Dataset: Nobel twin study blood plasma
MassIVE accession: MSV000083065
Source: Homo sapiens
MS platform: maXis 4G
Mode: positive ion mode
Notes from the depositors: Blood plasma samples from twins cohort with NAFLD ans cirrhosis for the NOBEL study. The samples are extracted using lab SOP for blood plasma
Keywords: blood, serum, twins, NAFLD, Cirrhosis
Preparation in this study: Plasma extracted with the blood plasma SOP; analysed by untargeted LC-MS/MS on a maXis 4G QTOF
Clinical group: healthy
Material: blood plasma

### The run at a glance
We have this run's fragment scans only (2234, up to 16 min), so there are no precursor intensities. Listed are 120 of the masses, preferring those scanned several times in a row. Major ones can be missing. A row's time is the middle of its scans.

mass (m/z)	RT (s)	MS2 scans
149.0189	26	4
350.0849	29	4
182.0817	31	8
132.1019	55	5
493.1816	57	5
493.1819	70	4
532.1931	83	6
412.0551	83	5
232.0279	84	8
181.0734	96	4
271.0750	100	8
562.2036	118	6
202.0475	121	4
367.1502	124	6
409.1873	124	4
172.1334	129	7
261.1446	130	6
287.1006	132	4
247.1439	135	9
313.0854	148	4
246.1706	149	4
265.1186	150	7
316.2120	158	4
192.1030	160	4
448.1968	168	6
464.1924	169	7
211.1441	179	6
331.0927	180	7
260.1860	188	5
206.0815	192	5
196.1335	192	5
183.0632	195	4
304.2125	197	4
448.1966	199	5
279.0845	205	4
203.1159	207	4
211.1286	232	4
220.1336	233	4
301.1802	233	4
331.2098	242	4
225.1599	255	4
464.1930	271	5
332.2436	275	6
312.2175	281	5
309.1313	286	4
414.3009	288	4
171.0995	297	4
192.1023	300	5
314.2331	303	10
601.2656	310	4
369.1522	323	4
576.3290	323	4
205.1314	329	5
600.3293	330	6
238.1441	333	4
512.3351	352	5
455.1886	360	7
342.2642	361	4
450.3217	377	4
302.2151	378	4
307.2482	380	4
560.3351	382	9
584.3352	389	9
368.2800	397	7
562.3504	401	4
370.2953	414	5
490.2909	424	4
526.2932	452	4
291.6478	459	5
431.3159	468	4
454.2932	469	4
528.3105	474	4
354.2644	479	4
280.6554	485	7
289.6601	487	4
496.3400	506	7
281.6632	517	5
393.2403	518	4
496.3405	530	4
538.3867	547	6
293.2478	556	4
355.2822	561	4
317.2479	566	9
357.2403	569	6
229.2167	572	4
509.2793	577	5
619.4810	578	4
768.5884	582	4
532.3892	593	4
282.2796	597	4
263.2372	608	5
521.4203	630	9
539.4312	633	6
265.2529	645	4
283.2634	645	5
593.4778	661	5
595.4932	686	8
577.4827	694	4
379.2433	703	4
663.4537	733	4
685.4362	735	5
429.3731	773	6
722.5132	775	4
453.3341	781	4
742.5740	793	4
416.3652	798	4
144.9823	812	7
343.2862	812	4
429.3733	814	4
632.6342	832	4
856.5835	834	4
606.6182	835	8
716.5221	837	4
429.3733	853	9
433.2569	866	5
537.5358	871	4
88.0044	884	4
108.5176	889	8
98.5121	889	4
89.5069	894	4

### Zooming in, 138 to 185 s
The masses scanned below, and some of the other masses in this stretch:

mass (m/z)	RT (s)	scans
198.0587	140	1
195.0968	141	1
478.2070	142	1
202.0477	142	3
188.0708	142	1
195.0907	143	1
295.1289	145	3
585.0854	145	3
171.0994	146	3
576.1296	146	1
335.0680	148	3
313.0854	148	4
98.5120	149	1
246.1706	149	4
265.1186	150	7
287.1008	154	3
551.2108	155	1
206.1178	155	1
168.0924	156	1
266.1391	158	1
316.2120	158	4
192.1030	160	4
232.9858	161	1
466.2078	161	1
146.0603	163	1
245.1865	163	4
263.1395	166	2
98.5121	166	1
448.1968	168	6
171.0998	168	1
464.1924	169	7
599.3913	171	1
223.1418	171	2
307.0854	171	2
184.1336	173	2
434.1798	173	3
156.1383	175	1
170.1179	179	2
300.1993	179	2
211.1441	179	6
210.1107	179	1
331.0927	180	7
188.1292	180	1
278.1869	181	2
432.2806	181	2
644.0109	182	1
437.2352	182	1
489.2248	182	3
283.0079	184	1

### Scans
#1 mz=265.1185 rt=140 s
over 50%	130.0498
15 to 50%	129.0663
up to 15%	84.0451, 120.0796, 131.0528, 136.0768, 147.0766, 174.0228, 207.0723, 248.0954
Tentatively Phenylacetylglutamine, NC(=O)CCC(NC(=O)Cc1ccccc1)C(=O)O (C13H16N2O4, [M+H]+). Confidence 0.52. Likely class: Carboxylic acids and derivatives. This scan alone may not settle the call.
Ranked candidates for C13H16N2O4 [M+H]+:
0.52 Phenylacetylglutamine, NC(=O)CCC(NC(=O)Cc1ccccc1)C(=O)O
0.48 not listed
Peak formulas, by exact mass:
m/z 84.0451 C4H6NO+ (loss of C9H11NO3)
m/z 129.0663 C5H9N2O2+ (loss of C8H8O2)
m/z 130.0498 C5H8NO3+ (loss of C8H9NO)
m/z 147.0766 C5H11N2O3+ (loss of C8H6O)

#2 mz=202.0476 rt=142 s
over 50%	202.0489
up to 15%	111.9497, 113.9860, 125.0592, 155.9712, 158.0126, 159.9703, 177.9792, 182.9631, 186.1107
The ion is C9H9NNaO3+. Another ion of the same compound would help confirm this.

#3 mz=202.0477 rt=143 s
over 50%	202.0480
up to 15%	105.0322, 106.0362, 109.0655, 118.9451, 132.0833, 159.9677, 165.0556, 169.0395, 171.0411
Tentative composition C9H9NNaO3+. Another ion of the same compound would help confirm this.

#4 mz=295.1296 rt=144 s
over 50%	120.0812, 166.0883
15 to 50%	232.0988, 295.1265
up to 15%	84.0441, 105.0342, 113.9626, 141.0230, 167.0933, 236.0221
Tentatively Glutamylphenylalanine, NC(CCC(=O)NC(Cc1ccccc1)C(=O)O)C(=O)O (C14H18N2O5, [M+H]+).

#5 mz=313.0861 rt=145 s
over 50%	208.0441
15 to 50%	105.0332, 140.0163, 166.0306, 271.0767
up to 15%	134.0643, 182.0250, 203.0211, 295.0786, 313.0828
Tentative composition C13H17N2O5S+. This scan alone may not settle the call.

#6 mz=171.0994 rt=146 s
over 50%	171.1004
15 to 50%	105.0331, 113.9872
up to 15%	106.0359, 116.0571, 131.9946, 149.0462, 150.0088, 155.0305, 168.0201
Tentative composition C7H16NaO3+. Another ion of the same compound would help confirm this.

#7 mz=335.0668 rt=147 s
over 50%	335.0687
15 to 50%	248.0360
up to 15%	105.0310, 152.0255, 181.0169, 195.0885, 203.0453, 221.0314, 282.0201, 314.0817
Tentatively Acetaminophen mercapturate, CC(=O)Nc1ccc(O)c(SCC(NC(C)=O)C(=O)O)c1 (C13H16N2O5S, [M+Na]+). Confidence 0.65. Likely class: Carboxylic acids and derivatives. Another ion of the same compound would help confirm this.
Peak formulas, by exact mass:
m/z 105.0310 C5H6NaO+
m/z 181.0169 C5H9O5S+ (loss of C8H7N2Na)
m/z 195.0885 C11H12N2Na+ (loss of C2H4O5S)
m/z 248.0360 C10H11NNaO3S+ (loss of C3H5NO2)
m/z 335.0687 C13H16N2NaO5S+ (precursor)

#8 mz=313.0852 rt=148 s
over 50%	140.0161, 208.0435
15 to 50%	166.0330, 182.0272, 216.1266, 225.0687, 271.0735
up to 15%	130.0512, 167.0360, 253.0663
Comes out with scan 7, and together they fit one molecule, C13H16N2O5S, as [M+Na]+ there and [M+H]+ here. That would make the ion C13H17N2O5S+.
Ranked candidates for C13H16N2O5S [M+H]+:
0.63 Acetaminophen mercapturate, CC(=O)Nc1ccc(O)c(SCC(NC(C)=O)C(=O)O)c1
0.37 not listed
Peak formulas, by exact mass:
m/z 140.0161 C6H6NOS+ (loss of C7H11NO4)
m/z 166.0330 C8H8NOS+ (loss of C5H9NO4)
m/z 182.0272 C8H8NO2S+ (loss of C5H9NO3)
m/z 208.0435 C10H10NO2S+ (loss of C3H7NO3)
m/z 216.1266 C13H16N2O+•
m/z 225.0687 C10H13N2O2S+ (loss of C3H4O3)

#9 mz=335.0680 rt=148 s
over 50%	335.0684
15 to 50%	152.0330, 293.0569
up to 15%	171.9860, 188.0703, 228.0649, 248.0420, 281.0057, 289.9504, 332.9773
The ion is C13H16N2NaO5S+. Another ion of the same compound would help confirm this.

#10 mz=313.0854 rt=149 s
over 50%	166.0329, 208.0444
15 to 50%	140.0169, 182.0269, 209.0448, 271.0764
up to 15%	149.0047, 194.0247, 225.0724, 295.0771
Appears at about the same time as scan 7, and together they fit one molecule, C13H16N2O5S, as [M+Na]+ there and [M+H]+ here. So this ion is probably C13H17N2O5S+.

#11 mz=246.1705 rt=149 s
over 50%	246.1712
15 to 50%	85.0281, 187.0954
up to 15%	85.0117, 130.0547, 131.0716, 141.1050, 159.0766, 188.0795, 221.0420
The ion is C12H24NO4+.

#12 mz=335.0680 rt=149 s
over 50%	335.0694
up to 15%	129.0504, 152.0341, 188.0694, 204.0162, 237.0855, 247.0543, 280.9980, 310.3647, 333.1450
The ion is C13H16N2NaO5S+. Another ion of the same compound would help confirm this.

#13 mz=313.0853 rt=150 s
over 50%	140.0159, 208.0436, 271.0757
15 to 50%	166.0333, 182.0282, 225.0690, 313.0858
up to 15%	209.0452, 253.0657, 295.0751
Appears at about the same time as scan 7, and the two masses fit one molecule, C13H16N2O5S, as [M+Na]+ there and [M+H]+ here. Tentatively Acetaminophen mercapturate, CC(=O)Nc1ccc(O)c(SCC(NC(C)=O)C(=O)O)c1 (C13H16N2O5S, [M+H]+). Confidence 0.53. Likely class: Carboxylic acids and derivatives.
Ranked candidates for C13H16N2O5S [M+H]+:
0.53 Acetaminophen mercapturate, CC(=O)Nc1ccc(O)c(SCC(NC(C)=O)C(=O)O)c1
0.47 not listed
Peak formulas, by exact mass:
m/z 140.0159 C6H6NOS+ (loss of C7H11NO4)
m/z 208.0436 C10H10NO2S+ (loss of C3H7NO3)
m/z 225.0690 C10H13N2O2S+ (loss of C3H4O3)
m/z 271.0757 C11H15N2O4S+ (loss of C2H2O)
m/z 295.0751 C13H15N2O4S+ (loss of H2O)
m/z 313.0858 C13H17N2O5S+ (precursor)

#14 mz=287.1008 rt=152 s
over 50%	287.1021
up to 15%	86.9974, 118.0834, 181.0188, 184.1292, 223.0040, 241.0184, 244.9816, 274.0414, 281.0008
Comes out with scan 1, and together they fit one molecule, C13H16N2O4, as [M+H]+ there and [M+Na]+ here. That would make the ion C13H16N2NaO4+.

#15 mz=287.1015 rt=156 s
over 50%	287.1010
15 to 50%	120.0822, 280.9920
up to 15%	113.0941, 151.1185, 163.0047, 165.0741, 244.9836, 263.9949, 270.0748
This mass peaks at the same time as that of scan 1, and together they fit one molecule, C13H16N2O4, as [M+H]+ there and [M+Na]+ here. The ion is then C13H16N2NaO4+.

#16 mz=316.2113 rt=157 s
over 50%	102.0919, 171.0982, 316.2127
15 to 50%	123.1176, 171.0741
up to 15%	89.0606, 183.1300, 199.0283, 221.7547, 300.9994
Tentative composition C16H30NO5+. This scan alone may not settle the call.

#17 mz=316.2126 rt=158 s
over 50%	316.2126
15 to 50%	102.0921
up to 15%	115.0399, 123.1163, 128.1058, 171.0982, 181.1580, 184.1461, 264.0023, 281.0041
Tentative composition C16H30NO5+. This scan alone may not settle the call. Confidence 0.83.
Peak formulas, by exact mass:
m/z 102.0921 C5H12NO+
m/z 115.0399 C5H7O3+
m/z 123.1163 C9H15+ (loss of C7H15NO5)
m/z 181.1580 C12H21O+ (loss of C4H9NO4)
m/z 316.2126 C16H30NO5+ (precursor)

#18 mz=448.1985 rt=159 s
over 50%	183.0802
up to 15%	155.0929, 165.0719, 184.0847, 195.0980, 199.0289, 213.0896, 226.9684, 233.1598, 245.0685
Tentative composition C24H26N5O4+. Confidence 0.55.
Peak formulas, by exact mass:
m/z 155.0929 C6H11N4O+
m/z 183.0802 C13H11O+

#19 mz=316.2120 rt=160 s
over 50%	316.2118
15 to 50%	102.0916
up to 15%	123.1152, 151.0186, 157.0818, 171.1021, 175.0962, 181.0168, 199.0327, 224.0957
Ion C16H30NO5+, likely [M+H]+ of C16H29NO5; structure open.

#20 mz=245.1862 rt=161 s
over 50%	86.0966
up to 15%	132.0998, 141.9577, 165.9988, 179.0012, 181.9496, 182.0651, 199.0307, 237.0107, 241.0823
Ion C12H25N2O3+, likely [M+H]+ of C12H24N2O3; structure open. Confidence 0.84. Likely class: Carboxylic acids and derivatives.
Ranked candidates for C12H24N2O3 [M+H]+:
0.15 Leucylleucine, CC(C)CC(N)C(=O)NC(CC(C)C)C(=O)O
0.08 H-Leu-Ile-OH, CCC(C)C(NC(=O)C(N)CC(C)C)C(=O)O
0.77 not listed
Peak formulas, by exact mass:
m/z 86.0966 C5H12N+ (loss of C7H13NO3)

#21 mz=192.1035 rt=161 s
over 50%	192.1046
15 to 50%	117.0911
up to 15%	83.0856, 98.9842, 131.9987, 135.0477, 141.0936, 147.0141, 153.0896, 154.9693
Small ions: 117.0911 C6H13O2+, 83.0856 C6H11+. No formula scored well. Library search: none.

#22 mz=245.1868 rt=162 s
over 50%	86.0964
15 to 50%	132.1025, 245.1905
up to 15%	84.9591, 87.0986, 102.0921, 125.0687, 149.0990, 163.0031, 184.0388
Ion C12H25N2O3+, likely [M+H]+ of C12H24N2O3; structure open. Confidence 0.86. Likely class: Carboxylic acids and derivatives.
Ranked candidates for C12H24N2O3 [M+H]+:
0.17 Leucylleucine, CC(C)CC(N)C(=O)NC(CC(C)C)C(=O)O
0.04 H-Leu-Ile-OH, CCC(C)C(NC(=O)C(N)CC(C)C)C(=O)O
0.79 not listed
Peak formulas, by exact mass:
m/z 86.0964 C5H12N+ (loss of C7H13NO3)
m/z 102.0921 C5H12NO+ (loss of C7H13NO2)
m/z 132.1025 C6H14NO2+ (loss of C6H11NO)

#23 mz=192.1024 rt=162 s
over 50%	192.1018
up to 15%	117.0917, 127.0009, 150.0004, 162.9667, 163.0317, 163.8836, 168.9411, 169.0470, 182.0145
The ion is C11H14NO2+. This scan alone may not settle the call.

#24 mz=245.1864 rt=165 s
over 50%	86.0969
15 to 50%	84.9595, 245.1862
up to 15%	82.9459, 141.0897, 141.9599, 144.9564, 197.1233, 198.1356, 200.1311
Ion C12H25N2O3+, likely [M+H]+ of C12H24N2O3; structure open. Confidence 0.90. Likely class: Carboxylic acids and derivatives.
Ranked candidates for C12H24N2O3 [M+H]+:
0.22 Leucylleucine, CC(C)CC(N)C(=O)NC(CC(C)C)C(=O)O
0.08 H-Leu-Ile-OH, CCC(C)C(NC(=O)C(N)CC(C)C)C(=O)O
0.04 H-Ile-Leu-OH, CCC(C)C(N)C(=O)NC(CC(C)C)C(=O)O
0.66 not listed
Peak formulas, by exact mass:
m/z 86.0969 C5H12N+ (loss of C7H13NO3)
m/z 245.1862 C12H25N2O3+ (precursor)

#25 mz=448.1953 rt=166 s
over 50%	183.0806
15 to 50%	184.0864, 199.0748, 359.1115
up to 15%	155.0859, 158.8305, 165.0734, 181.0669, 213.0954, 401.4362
Tentative composition C23H30NO8+. This scan alone may not settle the call. Confidence 0.73.
Peak formulas, by exact mass:
m/z 155.0859 C12H11+
m/z 183.0806 C13H11O+
m/z 199.0748 C13H11O2+

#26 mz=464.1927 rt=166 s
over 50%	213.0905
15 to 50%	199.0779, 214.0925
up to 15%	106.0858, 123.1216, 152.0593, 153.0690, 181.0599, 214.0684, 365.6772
No formula scored well. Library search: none.

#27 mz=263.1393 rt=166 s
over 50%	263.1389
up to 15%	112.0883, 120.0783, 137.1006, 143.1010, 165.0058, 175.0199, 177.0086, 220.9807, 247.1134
Tentative composition C14H19N2O3+. This scan alone may not settle the call.

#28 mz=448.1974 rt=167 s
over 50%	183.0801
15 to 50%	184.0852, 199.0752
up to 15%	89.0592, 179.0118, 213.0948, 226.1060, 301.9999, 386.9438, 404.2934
Tentative composition C23H30NO8+. Confidence 0.77.
Peak formulas, by exact mass:
m/z 89.0592 C4H9O2+
m/z 183.0801 C13H11O+
m/z 199.0752 C13H11O2+

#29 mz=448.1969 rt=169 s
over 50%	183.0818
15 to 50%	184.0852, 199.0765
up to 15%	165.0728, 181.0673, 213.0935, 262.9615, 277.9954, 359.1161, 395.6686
Tentative composition C23H30NO8+. This scan alone may not settle the call.

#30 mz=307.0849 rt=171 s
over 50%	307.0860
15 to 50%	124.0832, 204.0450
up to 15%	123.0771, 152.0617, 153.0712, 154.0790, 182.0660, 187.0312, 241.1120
The ion is C13H15N4O3S+. This scan alone may not settle the call.

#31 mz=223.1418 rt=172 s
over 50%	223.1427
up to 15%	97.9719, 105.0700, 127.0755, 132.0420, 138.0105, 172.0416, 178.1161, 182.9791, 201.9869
Tentative composition C10H20N2NaO2+. Another ion of the same compound would help confirm this.

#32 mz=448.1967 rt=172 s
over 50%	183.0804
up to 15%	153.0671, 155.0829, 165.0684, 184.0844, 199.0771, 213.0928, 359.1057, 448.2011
Tentative composition C23H30NO8+. This scan alone may not settle the call. Confidence 0.76.
Peak formulas, by exact mass:
m/z 183.0804 C13H11O+
m/z 448.2011 C23H30NO8+ (precursor)

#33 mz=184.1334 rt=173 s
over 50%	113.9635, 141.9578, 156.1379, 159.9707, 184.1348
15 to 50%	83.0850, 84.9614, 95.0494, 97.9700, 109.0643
The ion is C10H18NO2+. Some main peaks are unassigned, so the spectrum may be mixed.

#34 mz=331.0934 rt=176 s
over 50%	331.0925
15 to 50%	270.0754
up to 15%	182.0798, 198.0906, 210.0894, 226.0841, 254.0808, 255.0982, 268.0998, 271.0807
Tentative composition C16H15N2O6+. Confidence 0.60.
Ranked candidates for C16H14N2O6 [M+H]+:
0.39 COC(=O)c1c(C)nc(C)c(C(=O)O)c1-c1ccccc1[N+](=O)[O-]
0.61 not listed
Peak formulas, by exact mass:
m/z 198.0906 C13H12NO+ (loss of C3H3NO5)
m/z 254.0808 C15H12NO3+ (loss of CH3NO3)
m/z 270.0754 C15H12NO4+ (loss of CH3NO2)
m/z 331.0925 C16H15N2O6+ (precursor)

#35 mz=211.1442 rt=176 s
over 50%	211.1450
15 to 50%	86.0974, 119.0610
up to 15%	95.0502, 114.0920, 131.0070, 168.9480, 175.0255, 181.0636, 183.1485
Tentative composition C11H19N2O2+.

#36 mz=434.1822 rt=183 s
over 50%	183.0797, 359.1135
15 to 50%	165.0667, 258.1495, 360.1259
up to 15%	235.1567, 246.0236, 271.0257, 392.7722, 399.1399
Losses from the precursor: C6H8O6 to 258.1495. No formula scored well. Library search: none.

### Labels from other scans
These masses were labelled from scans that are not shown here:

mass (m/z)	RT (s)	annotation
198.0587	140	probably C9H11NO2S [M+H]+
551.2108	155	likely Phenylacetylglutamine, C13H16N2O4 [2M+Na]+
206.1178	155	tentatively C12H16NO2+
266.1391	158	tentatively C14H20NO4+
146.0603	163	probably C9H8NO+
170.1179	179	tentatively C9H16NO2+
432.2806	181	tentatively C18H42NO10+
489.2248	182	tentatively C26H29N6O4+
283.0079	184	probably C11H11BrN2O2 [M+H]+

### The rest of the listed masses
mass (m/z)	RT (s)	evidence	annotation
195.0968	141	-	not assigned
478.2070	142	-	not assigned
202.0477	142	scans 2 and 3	probably C9H9NNaO3+
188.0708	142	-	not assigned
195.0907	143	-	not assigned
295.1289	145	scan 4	tentatively Glutamylphenylalanine, C14H18N2O5 [M+H]+
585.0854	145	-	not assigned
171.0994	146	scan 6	tentatively C7H16NaO3+
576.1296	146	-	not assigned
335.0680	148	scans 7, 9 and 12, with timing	probably [M+Na]+ of the molecule that gives 313.0854 (tentatively Acetaminophen mercapturate)
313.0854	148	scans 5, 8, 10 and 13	tentatively Acetaminophen mercapturate, C13H16N2O5S [M+H]+
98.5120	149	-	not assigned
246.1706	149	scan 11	probably C12H24NO4+
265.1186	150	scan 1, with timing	probably [M+H]+ of the molecule that gives 551.2108 (likely Phenylacetylglutamine)
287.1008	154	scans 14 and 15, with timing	probably [M+Na]+ of the molecule that gives 551.2108 (likely Phenylacetylglutamine)
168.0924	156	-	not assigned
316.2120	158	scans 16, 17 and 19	probably C16H29NO5 [M+H]+
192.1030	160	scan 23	probably C11H14NO2+
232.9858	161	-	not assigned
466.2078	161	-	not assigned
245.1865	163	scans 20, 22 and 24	probably C12H24N2O3 [M+H]+
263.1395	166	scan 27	tentatively C14H19N2O3+
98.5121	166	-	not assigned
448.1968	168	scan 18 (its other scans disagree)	tentatively C24H26N5O4+
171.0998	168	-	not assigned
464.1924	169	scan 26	not assigned
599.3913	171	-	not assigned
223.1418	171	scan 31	tentatively C10H20N2NaO2+
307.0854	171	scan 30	probably C13H15N4O3S+
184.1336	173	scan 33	probably C10H18NO2+ (the spectrum may be mixed)
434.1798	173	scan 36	not assigned
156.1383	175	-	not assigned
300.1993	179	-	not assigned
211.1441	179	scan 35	tentatively C11H19N2O2+
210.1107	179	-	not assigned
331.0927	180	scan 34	tentatively C16H15N2O6+
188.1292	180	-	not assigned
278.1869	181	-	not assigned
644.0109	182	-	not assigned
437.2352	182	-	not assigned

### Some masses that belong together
- At 148 s, 2 masses probably come from one molecule, tentatively Acetaminophen mercapturate (C13H16N2O5S): 313.0854 [M+H]+ and 335.0680 [M+Na]+.
- At 155 s, 3 masses probably come from one molecule, likely Phenylacetylglutamine (C13H16N2O4): 551.2108 [2M+Na]+, 265.1186 [M+H]+ and 287.1008 [M+Na]+.